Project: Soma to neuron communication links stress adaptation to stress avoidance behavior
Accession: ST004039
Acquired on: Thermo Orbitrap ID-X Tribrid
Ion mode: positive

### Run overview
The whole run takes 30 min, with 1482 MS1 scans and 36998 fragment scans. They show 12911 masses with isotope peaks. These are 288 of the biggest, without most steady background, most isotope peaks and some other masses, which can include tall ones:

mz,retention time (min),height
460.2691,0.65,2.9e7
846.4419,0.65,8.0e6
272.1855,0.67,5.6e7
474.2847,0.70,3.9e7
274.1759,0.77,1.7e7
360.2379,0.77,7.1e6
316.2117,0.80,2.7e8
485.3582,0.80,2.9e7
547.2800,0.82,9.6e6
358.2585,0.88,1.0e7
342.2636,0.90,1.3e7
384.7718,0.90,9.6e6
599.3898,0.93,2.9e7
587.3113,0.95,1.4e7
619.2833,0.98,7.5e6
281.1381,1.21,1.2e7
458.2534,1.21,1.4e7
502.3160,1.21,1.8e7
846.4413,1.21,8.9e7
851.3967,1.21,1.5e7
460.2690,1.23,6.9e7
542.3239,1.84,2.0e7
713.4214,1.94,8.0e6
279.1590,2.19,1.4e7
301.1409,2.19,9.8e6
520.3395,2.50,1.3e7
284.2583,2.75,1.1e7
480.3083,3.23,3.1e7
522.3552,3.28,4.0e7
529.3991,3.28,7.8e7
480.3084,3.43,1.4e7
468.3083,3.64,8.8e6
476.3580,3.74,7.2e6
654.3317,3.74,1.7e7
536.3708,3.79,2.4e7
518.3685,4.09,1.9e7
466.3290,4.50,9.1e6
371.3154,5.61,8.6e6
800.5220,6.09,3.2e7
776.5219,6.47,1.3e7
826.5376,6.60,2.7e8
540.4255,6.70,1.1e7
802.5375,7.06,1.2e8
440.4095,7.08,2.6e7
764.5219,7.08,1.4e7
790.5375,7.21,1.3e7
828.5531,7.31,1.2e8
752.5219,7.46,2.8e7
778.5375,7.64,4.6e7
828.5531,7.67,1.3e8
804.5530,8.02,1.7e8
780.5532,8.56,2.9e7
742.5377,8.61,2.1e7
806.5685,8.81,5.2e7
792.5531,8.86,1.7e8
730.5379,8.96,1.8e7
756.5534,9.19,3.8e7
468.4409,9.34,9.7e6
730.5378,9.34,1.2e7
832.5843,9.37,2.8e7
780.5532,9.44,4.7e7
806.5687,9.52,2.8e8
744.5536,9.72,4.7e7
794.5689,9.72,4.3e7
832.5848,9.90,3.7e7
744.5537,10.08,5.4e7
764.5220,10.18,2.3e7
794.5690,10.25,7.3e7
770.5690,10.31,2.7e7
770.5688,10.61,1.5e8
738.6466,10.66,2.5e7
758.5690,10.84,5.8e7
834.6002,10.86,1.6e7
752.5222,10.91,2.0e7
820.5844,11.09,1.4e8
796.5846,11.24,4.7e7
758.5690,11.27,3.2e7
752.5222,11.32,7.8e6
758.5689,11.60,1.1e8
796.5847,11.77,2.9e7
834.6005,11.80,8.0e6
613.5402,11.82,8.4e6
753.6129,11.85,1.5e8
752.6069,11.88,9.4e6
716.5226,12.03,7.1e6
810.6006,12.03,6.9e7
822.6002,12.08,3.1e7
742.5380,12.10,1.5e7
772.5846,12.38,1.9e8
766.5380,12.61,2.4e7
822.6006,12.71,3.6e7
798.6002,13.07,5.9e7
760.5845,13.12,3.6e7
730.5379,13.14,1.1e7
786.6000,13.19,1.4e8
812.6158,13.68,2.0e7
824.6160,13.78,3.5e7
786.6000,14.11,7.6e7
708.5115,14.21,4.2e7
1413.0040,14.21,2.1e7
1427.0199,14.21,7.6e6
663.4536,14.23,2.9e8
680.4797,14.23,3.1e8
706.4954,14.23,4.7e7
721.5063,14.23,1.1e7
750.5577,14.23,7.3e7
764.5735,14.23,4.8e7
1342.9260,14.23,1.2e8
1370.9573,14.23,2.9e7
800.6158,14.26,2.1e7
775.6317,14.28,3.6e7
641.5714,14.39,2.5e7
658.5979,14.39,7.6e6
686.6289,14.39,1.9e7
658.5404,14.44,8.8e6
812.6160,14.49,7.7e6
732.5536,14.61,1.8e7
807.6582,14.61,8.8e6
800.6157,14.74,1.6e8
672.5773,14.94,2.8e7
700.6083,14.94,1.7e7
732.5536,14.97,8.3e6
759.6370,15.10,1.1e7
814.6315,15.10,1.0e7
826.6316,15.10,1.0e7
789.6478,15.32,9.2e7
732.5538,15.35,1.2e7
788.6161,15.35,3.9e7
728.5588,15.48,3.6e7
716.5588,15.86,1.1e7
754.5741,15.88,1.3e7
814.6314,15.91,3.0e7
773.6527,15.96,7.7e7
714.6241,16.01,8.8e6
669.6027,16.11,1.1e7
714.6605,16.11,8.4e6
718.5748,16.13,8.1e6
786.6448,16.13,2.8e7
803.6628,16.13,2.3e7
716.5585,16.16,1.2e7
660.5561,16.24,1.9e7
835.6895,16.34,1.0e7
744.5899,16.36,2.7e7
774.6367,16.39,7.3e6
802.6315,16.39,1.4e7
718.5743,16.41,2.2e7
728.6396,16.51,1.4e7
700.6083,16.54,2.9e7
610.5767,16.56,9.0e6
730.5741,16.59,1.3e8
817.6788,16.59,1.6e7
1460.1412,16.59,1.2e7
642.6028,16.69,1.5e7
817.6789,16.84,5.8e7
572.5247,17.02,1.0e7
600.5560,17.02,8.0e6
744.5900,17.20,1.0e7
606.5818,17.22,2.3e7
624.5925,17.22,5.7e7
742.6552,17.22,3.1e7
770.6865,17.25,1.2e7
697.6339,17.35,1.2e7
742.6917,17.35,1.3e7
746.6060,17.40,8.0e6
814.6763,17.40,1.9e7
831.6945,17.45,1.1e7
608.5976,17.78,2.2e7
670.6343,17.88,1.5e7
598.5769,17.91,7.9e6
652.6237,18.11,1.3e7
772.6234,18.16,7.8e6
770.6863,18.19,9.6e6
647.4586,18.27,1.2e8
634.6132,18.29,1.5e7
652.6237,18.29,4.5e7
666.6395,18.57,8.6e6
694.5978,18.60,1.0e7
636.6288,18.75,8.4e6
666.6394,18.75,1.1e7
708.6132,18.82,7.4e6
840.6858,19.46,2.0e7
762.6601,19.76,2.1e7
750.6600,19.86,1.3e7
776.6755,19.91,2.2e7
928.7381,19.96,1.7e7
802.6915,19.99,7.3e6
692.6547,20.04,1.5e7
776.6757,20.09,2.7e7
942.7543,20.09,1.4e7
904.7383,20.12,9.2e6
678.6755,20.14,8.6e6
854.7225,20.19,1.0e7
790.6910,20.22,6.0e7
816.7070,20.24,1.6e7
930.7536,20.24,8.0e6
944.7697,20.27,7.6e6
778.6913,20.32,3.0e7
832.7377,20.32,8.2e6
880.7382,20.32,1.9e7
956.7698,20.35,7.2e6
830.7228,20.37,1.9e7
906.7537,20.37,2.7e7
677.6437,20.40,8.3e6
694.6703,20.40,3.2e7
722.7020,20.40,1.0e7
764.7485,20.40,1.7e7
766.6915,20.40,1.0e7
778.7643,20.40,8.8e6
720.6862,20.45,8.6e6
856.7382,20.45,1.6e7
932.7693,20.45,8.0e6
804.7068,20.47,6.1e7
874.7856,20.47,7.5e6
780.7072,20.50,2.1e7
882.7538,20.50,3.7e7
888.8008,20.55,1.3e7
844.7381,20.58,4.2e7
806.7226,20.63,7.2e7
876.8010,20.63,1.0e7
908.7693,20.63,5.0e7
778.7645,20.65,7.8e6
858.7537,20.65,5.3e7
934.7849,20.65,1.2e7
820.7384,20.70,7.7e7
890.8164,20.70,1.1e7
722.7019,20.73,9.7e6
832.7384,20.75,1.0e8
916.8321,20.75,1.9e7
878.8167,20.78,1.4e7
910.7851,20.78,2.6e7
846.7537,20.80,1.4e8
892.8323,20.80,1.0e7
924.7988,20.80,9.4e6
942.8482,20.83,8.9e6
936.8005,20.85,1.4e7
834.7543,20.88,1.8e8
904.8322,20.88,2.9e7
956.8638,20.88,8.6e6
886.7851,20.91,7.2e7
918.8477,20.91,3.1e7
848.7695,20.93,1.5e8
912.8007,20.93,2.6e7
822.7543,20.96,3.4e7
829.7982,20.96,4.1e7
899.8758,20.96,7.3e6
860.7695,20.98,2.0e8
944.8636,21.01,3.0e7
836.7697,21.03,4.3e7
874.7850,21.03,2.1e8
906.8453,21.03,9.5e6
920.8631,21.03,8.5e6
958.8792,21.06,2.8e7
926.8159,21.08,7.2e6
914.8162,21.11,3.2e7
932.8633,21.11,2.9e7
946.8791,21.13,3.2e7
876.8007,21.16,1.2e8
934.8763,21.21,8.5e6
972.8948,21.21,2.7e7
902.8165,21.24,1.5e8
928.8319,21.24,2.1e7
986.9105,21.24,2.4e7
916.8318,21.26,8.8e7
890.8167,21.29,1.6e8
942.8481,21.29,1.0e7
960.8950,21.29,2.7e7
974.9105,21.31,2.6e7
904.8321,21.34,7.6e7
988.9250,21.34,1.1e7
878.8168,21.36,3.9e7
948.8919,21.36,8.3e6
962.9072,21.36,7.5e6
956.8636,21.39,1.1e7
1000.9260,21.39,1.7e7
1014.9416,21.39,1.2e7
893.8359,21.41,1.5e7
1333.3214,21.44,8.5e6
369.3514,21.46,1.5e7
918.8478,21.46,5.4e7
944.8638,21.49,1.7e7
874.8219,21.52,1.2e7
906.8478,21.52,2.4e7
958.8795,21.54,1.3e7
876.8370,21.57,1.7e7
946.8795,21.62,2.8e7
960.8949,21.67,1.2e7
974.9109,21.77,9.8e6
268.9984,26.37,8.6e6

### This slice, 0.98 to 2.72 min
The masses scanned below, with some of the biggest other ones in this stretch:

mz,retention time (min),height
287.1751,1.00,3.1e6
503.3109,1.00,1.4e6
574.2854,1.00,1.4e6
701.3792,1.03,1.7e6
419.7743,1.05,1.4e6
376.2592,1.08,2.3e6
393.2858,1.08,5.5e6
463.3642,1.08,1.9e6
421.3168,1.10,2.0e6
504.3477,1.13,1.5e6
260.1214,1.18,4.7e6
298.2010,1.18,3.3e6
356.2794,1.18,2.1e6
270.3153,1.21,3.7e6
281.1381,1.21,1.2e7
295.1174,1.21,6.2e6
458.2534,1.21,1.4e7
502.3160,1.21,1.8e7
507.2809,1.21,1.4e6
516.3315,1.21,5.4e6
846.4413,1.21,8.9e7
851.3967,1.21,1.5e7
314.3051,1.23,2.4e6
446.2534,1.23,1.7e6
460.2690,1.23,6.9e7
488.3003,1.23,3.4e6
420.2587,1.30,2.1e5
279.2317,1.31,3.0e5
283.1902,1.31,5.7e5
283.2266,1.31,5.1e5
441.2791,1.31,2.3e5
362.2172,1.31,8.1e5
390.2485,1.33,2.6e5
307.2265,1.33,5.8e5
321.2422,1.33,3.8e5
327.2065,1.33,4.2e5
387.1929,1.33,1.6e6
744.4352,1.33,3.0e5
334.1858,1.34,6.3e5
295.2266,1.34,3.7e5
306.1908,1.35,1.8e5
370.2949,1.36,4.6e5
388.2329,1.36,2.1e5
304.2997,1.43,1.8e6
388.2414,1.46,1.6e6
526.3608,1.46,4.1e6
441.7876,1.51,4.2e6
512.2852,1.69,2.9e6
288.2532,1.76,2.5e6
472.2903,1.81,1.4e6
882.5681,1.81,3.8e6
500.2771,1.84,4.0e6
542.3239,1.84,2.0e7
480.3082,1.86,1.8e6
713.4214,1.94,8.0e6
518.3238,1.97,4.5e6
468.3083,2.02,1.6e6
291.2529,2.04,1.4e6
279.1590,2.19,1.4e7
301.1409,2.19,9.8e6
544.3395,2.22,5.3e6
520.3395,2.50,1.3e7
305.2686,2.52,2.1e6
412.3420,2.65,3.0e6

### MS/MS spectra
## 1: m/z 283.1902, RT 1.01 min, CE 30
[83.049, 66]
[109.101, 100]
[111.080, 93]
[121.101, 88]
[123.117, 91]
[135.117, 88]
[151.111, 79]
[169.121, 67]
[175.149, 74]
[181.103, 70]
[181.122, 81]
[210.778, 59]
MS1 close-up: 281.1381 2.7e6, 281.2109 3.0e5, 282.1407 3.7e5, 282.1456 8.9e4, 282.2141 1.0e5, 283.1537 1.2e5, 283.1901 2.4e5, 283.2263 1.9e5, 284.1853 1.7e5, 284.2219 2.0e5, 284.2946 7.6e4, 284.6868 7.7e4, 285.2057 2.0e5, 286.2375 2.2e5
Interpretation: Best ion formula, uncertain: C16H27O4+. Estimated probability 0.68. The spectrum may be mixed.
Peak assignments:
- 181.122: C11H17O2+
- 169.121: C10H17O2+
- 151.111: C10H15O+
- 135.117: C10H15+
- 123.117: C9H15+
- 121.101: C9H13+
- 111.080: C7H11O+
- 109.101: C8H13+
- 83.049: C5H7O+

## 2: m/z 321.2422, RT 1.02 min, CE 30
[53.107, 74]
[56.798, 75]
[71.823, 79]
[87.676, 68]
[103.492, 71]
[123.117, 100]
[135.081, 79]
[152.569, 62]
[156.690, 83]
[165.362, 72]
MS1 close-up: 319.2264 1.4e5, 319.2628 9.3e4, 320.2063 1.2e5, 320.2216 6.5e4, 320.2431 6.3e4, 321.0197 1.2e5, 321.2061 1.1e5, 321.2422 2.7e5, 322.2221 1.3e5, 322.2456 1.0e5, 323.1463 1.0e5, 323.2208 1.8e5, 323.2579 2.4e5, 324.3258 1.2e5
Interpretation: Composition C20H33O3+; not identified further. This scan alone may not settle the call. Much of the strong signal is not assigned to this ion.

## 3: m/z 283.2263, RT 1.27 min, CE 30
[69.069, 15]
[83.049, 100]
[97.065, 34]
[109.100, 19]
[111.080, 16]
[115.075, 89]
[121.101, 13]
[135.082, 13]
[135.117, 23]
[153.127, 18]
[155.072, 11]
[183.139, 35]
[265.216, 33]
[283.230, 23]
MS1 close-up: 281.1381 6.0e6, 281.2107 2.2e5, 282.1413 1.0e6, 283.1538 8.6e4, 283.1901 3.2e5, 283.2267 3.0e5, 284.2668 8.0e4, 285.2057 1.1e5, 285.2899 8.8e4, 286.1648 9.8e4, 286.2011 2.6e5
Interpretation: Best ion formula, uncertain: C17H31O3+. Estimated probability 0.76. The spectrum may be mixed.
Peak assignments:
- 265.216: C17H29O2+ loss of H2O
- 153.127: C10H17O+
- 135.117: C10H15+
- 121.101: C9H13+
- 115.075: C6H11O2+
- 111.080: C7H11O+
- 109.100: C8H13+
- 97.065: C6H9O+
- 83.049: C5H7O+
- 69.069: C5H9+

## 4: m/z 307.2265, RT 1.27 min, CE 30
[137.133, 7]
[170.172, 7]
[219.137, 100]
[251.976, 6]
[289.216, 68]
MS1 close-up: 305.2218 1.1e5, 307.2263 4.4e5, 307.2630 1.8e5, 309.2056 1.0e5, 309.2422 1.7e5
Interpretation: Composition C19H31O3+; not identified further. Estimated probability 1.00.
Ranked candidates for C19H30O3 [M+H]+:
- Oxandrolone, CC12COC(=O)CC1CCC1C2CCC2(C)C1CCC2(C)O, p=26%
- not listed, p=74%
Peak assignments:
- 289.216: C19H29O2+ loss of H2O
- 219.137: C14H19O2+ loss of C5H12O

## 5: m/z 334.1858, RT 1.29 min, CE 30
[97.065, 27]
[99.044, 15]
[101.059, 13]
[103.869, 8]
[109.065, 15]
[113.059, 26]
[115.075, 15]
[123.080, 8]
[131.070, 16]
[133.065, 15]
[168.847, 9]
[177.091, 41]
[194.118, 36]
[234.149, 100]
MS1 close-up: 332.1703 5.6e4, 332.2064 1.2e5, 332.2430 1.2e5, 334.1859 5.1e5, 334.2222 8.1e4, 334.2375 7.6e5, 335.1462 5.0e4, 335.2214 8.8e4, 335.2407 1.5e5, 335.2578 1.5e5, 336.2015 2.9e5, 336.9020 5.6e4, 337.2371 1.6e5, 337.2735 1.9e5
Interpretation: Composition C15H28NO7+; not identified further. This scan alone may not settle the call. Estimated probability 0.95. The spectrum may be mixed.
Peak assignments:
- 234.149: C14H20NO2+
- 177.091: C11H13O2+
- 133.065: C9H9O+
- 131.070: C6H11O3+
- 123.080: C8H11O+
- 115.075: C6H11O2+
- 113.059: C6H9O2+
- 109.065: C7H9O+
- 101.059: C5H9O2+
- 99.044: C5H7O2+
- 97.065: C6H9O+

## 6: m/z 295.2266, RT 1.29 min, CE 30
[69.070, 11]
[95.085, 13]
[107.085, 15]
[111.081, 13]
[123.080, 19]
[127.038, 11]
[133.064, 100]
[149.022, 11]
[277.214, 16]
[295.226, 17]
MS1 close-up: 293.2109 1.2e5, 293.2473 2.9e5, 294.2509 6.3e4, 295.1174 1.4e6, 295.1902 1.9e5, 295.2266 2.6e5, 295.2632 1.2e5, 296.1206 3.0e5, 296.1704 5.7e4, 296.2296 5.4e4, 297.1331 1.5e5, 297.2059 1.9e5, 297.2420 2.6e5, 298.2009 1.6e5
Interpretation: Composition C18H31O3+; not identified further. Estimated probability 0.95.
Peak assignments:
- 295.226: C18H31O3+ (precursor)
- 133.064: C9H9O+
- 127.038: C6H7O3+
- 123.080: C8H11O+
- 111.081: C7H11O+
- 107.085: C8H11+
- 95.085: C7H11+
- 69.070: C5H9+

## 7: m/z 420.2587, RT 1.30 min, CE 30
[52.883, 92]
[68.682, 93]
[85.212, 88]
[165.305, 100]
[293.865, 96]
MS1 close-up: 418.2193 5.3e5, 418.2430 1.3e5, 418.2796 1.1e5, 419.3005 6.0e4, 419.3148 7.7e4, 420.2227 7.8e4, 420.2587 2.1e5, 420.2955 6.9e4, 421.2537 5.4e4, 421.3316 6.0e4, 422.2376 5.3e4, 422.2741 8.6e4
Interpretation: Best ion formula, uncertain: C20H38NO8+. This scan alone may not settle the call. Much of the strong signal is not assigned to this ion.

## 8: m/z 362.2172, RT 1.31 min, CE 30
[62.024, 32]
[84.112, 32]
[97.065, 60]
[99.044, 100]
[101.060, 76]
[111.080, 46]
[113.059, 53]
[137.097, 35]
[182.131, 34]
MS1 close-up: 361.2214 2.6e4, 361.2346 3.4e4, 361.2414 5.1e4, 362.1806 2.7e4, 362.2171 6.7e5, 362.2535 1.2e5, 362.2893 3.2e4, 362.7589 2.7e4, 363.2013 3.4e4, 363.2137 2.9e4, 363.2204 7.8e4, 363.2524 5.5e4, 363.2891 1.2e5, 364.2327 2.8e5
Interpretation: Composition C17H32NO7+; not identified further. Estimated probability 0.97.
Peak assignments:
- 113.059: C6H9O2+
- 111.080: C7H11O+
- 101.060: C5H9O2+
- 99.044: C5H7O2+
- 97.065: C6H9O+

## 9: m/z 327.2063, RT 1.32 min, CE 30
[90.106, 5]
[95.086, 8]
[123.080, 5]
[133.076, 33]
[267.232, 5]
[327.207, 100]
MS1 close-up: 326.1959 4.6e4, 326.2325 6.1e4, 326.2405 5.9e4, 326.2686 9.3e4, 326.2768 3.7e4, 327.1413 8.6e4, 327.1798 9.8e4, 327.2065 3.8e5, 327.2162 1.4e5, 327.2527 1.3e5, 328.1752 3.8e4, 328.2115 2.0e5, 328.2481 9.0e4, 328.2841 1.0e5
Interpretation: Fragments with one fitting formula: 133.076 C8H9N2+, 123.080 C8H11O+, 95.086 C7H11+. No confident formula. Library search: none. The spectrum may be mixed.

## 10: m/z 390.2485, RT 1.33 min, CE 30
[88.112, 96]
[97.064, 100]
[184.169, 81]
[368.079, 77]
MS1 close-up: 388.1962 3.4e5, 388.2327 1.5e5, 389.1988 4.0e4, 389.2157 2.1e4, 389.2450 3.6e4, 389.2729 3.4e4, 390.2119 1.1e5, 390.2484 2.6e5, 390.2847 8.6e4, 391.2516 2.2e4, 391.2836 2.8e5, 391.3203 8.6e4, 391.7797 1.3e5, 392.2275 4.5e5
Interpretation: Best ion formula, uncertain: C19H36NO7+. Another ion of the same compound would help confirm this. Estimated probability 0.69.
Peak assignments:
- 184.169: C11H22NO+
- 97.064: C6H9O+
- 88.112: C5H14N+

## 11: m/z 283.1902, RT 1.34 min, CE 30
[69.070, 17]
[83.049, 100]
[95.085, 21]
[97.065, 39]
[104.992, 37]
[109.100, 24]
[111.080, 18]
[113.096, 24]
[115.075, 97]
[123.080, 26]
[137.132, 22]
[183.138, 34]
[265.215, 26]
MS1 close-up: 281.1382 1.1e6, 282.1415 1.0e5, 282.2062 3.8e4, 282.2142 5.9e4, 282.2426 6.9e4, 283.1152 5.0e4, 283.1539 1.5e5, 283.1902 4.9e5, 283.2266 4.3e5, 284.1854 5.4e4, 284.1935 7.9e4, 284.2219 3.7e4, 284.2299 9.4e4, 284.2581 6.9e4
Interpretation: Ion C16H27O4+, likely [M+H]+ of C16H26O4; structure open. Estimated probability 0.71. The spectrum may be mixed.
Peak assignments:
- 183.138: C11H19O2+
- 137.132: C10H17+
- 123.080: C8H11O+
- 115.075: C6H11O2+
- 113.096: C7H13O+
- 111.080: C7H11O+
- 109.100: C8H13+
- 97.065: C6H9O+
- 95.085: C7H11+
- 83.049: C5H7O+
- 69.070: C5H9+

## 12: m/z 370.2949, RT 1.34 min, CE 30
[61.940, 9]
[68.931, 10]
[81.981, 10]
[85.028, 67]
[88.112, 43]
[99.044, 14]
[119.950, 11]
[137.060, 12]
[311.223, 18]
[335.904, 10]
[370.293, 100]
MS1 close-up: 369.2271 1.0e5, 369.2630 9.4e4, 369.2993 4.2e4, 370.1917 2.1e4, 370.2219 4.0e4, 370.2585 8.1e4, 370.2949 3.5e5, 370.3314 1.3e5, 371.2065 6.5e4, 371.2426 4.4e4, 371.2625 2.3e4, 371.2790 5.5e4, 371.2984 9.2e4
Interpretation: Best ion formula, uncertain: C21H40NO4+. Estimated probability 0.54.
Peak assignments:
- 370.293: C21H40NO4+ (precursor)
- 137.060: C8H9O2+
- 99.044: C5H7O2+
- 88.112: C5H14N+
- 85.028: C4H5O2+

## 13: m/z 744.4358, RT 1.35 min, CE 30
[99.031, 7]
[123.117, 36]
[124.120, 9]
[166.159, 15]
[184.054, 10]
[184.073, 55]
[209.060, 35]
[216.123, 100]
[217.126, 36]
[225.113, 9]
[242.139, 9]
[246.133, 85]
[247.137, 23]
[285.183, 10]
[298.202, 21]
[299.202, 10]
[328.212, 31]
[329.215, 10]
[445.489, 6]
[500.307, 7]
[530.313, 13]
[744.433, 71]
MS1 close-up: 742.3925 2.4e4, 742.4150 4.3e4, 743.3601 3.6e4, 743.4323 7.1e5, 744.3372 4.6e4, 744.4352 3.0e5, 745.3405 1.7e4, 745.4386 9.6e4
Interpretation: Fragments with one fitting formula: 166.159 C11H20N+, 123.117 C9H15+. No confident formula. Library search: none.

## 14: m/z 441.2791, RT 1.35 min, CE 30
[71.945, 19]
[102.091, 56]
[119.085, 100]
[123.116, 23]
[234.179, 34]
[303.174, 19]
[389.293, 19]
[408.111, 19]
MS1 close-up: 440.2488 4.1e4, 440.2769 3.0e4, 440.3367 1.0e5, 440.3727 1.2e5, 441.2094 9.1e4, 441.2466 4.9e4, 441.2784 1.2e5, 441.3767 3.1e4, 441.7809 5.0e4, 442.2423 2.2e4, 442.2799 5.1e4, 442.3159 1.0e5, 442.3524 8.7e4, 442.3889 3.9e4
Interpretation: Fragments with one fitting formula: 123.116 C9H15+, 119.085 C9H11+, 102.091 C5H12NO+. No confident formula. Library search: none. The spectrum may be mixed.

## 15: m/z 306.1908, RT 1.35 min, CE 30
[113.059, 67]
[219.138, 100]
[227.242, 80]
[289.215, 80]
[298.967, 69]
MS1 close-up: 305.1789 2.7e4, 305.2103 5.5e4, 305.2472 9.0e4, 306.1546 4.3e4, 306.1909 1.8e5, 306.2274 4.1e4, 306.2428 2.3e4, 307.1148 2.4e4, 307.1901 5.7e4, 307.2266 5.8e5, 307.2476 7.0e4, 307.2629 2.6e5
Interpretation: Best ion formula, uncertain: C14H28NO6+. This scan alone may not settle the call. Much of the strong signal is not assigned to this ion.

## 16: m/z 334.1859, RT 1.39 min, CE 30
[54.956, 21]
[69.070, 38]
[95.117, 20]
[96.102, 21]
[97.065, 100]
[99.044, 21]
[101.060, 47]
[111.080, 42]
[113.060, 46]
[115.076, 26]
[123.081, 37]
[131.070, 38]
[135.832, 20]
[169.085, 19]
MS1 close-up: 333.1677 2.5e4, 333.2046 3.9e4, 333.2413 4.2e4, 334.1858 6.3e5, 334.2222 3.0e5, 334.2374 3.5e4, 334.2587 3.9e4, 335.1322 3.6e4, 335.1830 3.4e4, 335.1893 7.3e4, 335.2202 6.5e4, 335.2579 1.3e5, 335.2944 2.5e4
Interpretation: Composition C15H28NO7+; not identified further. Estimated probability 0.97.
Peak assignments:
- 169.085: C9H13O3+
- 131.070: C6H11O3+
- 123.081: C8H11O+
- 115.076: C6H11O2+
- 113.060: C6H9O2+
- 111.080: C7H11O+
- 101.060: C5H9O2+
- 99.044: C5H7O2+
- 97.065: C6H9O+
- 69.070: C5H9+

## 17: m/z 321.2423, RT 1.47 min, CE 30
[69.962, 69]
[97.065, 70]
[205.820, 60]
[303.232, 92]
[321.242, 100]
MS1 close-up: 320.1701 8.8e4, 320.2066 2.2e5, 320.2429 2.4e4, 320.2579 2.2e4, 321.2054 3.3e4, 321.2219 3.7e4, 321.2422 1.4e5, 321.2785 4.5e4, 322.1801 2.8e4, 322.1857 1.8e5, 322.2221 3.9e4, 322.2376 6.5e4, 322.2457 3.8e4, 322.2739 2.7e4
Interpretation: Composition C20H33O3+; not identified further. Estimated probability 0.99.
Peak assignments:
- 321.242: C20H33O3+ (precursor)
- 303.232: C20H31O2+ loss of H2O
- 97.065: C6H9O+

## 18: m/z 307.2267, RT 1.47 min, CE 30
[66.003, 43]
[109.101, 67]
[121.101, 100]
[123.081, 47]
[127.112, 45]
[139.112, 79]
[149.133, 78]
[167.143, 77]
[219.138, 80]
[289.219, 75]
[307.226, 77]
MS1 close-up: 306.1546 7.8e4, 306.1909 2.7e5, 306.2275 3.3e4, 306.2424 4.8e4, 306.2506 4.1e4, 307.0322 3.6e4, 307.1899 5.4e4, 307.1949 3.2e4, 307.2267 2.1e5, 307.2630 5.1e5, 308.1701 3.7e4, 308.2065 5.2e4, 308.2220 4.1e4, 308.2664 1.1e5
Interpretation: Ion C19H31O3+, likely [M+H]+ of C19H30O3; structure open. Estimated probability 0.99.
Peak assignments:
- 307.226: C19H31O3+ (precursor)
- 219.138: C14H19O2+ loss of C5H12O
- 167.143: C11H19O+
- 149.133: C11H17+
- 139.112: C9H15O+
- 127.112: C8H15O+
- 121.101: C9H13+
- 109.101: C8H13+

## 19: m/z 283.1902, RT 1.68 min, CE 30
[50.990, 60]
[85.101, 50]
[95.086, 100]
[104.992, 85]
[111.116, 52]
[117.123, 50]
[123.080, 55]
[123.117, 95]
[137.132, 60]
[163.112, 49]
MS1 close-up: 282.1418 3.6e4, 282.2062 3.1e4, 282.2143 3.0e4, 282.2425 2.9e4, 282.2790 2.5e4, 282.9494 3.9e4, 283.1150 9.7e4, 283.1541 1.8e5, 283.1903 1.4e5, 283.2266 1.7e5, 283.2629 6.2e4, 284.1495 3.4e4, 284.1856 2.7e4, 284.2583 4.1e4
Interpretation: Best ion formula, uncertain: C16H27O4+. Estimated probability 0.65. The spectrum may be mixed.
Ranked candidates for C16H26O4 [M+H]+:
- CC(C)(C)OC(=O)CC1(C)CCC2C1C(=O)OC2(C)C, p=16%
- not listed, p=84%
Peak assignments:
- 163.112: C11H15O+
- 137.132: C10H17+
- 123.117: C9H15+
- 123.080: C8H11O+
- 111.116: C8H15+
- 95.086: C7H11+
- 85.101: C6H13+

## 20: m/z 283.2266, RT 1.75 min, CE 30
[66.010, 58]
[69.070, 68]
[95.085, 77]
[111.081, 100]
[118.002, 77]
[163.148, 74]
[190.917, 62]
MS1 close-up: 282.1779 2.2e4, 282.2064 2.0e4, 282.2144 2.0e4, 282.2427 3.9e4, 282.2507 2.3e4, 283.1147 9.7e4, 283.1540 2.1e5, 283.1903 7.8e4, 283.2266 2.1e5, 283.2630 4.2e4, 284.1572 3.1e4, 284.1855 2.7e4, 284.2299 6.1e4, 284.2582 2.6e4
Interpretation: Best ion formula, uncertain: C17H31O3+. Estimated probability 0.65. The spectrum may be mixed.
Ranked candidates for C17H30O3 [M+H]+:
- CC1CC2(C)COC1C(C)C21OC(C)C(C)C(O)C1C, p=10%
- CC(=CCCOC(=O)C(C)(C)C)CCC(C=O)C(C)C, p=6%
- not listed, p=84%
Peak assignments:
- 163.148: C12H19+
- 111.081: C7H11O+
- 95.085: C7H11+
- 69.070: C5H9+
- 66.010: C4H2O+•

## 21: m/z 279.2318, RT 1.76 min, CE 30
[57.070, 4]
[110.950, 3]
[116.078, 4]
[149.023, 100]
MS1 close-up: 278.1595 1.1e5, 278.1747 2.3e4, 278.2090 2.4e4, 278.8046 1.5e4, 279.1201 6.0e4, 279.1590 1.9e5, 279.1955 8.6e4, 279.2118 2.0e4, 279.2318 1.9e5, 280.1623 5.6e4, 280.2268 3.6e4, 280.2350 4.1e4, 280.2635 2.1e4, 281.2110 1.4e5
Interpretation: Composition C18H31O2+; not identified further. This scan alone may not settle the call. Much of the strong signal is not assigned to this ion. The spectrum may be mixed.

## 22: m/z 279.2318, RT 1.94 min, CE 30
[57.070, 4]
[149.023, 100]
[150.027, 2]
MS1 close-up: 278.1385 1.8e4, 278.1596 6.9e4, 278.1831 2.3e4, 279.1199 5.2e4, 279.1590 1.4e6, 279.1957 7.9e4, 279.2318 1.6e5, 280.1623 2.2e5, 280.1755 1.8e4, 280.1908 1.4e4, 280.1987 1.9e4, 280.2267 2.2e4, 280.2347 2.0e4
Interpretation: Composition C18H31O2+; not identified further. This scan alone may not settle the call. Much of the strong signal is not assigned to this ion. The spectrum may be mixed.

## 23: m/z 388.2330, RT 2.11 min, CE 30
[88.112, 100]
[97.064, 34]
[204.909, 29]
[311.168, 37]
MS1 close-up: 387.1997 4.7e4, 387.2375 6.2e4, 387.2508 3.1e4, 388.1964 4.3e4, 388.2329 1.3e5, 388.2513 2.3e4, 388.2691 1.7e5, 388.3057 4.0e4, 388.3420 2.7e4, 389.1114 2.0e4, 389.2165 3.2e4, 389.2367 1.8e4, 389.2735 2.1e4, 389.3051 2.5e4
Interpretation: Best ion formula, uncertain: C19H34NO7+. Another ion of the same compound would help confirm this. Estimated probability 0.78. The spectrum may be mixed.
Peak assignments:
- 97.064: C6H9O+
- 88.112: C5H14N+

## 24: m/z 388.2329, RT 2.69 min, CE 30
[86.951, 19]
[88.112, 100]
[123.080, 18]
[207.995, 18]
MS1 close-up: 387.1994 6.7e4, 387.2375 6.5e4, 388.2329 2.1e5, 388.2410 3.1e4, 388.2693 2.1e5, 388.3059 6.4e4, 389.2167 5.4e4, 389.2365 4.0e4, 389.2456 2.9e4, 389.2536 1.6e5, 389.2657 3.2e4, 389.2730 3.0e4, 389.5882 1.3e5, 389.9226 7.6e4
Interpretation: Best ion formula, uncertain: C19H34NO7+. Another ion of the same compound would help confirm this. Estimated probability 0.84. The spectrum may be mixed.
Peak assignments:
- 123.080: C8H11O+
- 88.112: C5H14N+

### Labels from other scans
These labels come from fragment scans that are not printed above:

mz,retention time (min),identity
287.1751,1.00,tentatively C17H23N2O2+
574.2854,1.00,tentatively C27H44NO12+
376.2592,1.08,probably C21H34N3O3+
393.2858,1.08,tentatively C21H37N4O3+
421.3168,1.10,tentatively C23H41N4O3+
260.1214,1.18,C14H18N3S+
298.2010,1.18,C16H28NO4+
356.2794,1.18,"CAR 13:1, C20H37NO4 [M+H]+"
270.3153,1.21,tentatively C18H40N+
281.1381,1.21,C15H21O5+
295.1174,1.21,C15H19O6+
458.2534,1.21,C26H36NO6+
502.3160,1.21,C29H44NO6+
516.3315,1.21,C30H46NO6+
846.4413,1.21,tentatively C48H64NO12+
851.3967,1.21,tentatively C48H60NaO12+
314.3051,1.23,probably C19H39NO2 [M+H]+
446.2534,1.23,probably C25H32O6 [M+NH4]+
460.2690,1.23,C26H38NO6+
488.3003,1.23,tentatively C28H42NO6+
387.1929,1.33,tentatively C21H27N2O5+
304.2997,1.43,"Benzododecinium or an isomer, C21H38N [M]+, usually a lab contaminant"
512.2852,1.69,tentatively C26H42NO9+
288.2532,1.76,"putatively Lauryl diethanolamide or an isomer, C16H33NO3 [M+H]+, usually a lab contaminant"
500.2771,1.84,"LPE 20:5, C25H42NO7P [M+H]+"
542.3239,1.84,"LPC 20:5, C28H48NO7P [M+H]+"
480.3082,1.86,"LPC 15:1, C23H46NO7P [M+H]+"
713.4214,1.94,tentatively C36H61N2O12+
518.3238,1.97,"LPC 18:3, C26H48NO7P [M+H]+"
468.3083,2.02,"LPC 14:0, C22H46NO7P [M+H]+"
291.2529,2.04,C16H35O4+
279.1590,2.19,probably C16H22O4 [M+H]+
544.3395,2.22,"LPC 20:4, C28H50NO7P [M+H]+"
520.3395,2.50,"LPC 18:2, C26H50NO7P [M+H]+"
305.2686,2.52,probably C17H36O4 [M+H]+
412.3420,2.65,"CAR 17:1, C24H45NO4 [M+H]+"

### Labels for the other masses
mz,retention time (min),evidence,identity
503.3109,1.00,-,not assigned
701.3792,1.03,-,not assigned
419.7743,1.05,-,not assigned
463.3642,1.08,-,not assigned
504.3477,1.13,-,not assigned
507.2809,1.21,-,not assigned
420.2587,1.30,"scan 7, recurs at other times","tentatively C20H38NO8+ (the spectrum may be mixed) (perhaps background, or a peak's tail)"
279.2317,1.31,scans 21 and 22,probably C18H31O2+ (the spectrum may be mixed)
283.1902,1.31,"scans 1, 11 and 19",probably C16H26O4 [M+H]+ (the spectrum may be mixed)
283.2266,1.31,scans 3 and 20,tentatively C17H31O3+ (the spectrum may be mixed)
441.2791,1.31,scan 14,not assigned
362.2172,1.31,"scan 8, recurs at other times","C17H32NO7+ (perhaps background, or a peak's tail)"
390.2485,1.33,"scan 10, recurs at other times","tentatively C19H36NO7+ (perhaps background, or a peak's tail)"
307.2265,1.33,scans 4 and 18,probably C19H30O3 [M+H]+
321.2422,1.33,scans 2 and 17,probably C20H33O3+ (the spectrum may be mixed)
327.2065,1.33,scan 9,not assigned
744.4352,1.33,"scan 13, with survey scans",probably an isotope peak of 743.4321
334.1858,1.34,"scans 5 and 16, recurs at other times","probably C15H28NO7+ (the spectrum may be mixed) (perhaps background, or a peak's tail)"
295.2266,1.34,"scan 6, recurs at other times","C18H31O3+ (perhaps background, or a peak's tail)"
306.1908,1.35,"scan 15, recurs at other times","tentatively C14H28NO6+ (the spectrum may be mixed) (perhaps background, or a peak's tail)"
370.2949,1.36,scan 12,tentatively C21H40NO4+
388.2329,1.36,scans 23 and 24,tentatively C19H34NO7+ (the spectrum may be mixed)
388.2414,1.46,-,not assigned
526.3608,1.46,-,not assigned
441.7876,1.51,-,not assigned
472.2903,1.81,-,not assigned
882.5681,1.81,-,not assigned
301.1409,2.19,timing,probably [M+Na]+ of the molecule that gives 279.1590 (C16H22O4)

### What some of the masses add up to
- At 2.19 min, 2 masses probably come from one molecule, C16H22O4: 279.1590 [M+H]+ and 301.1409 [M+Na]+.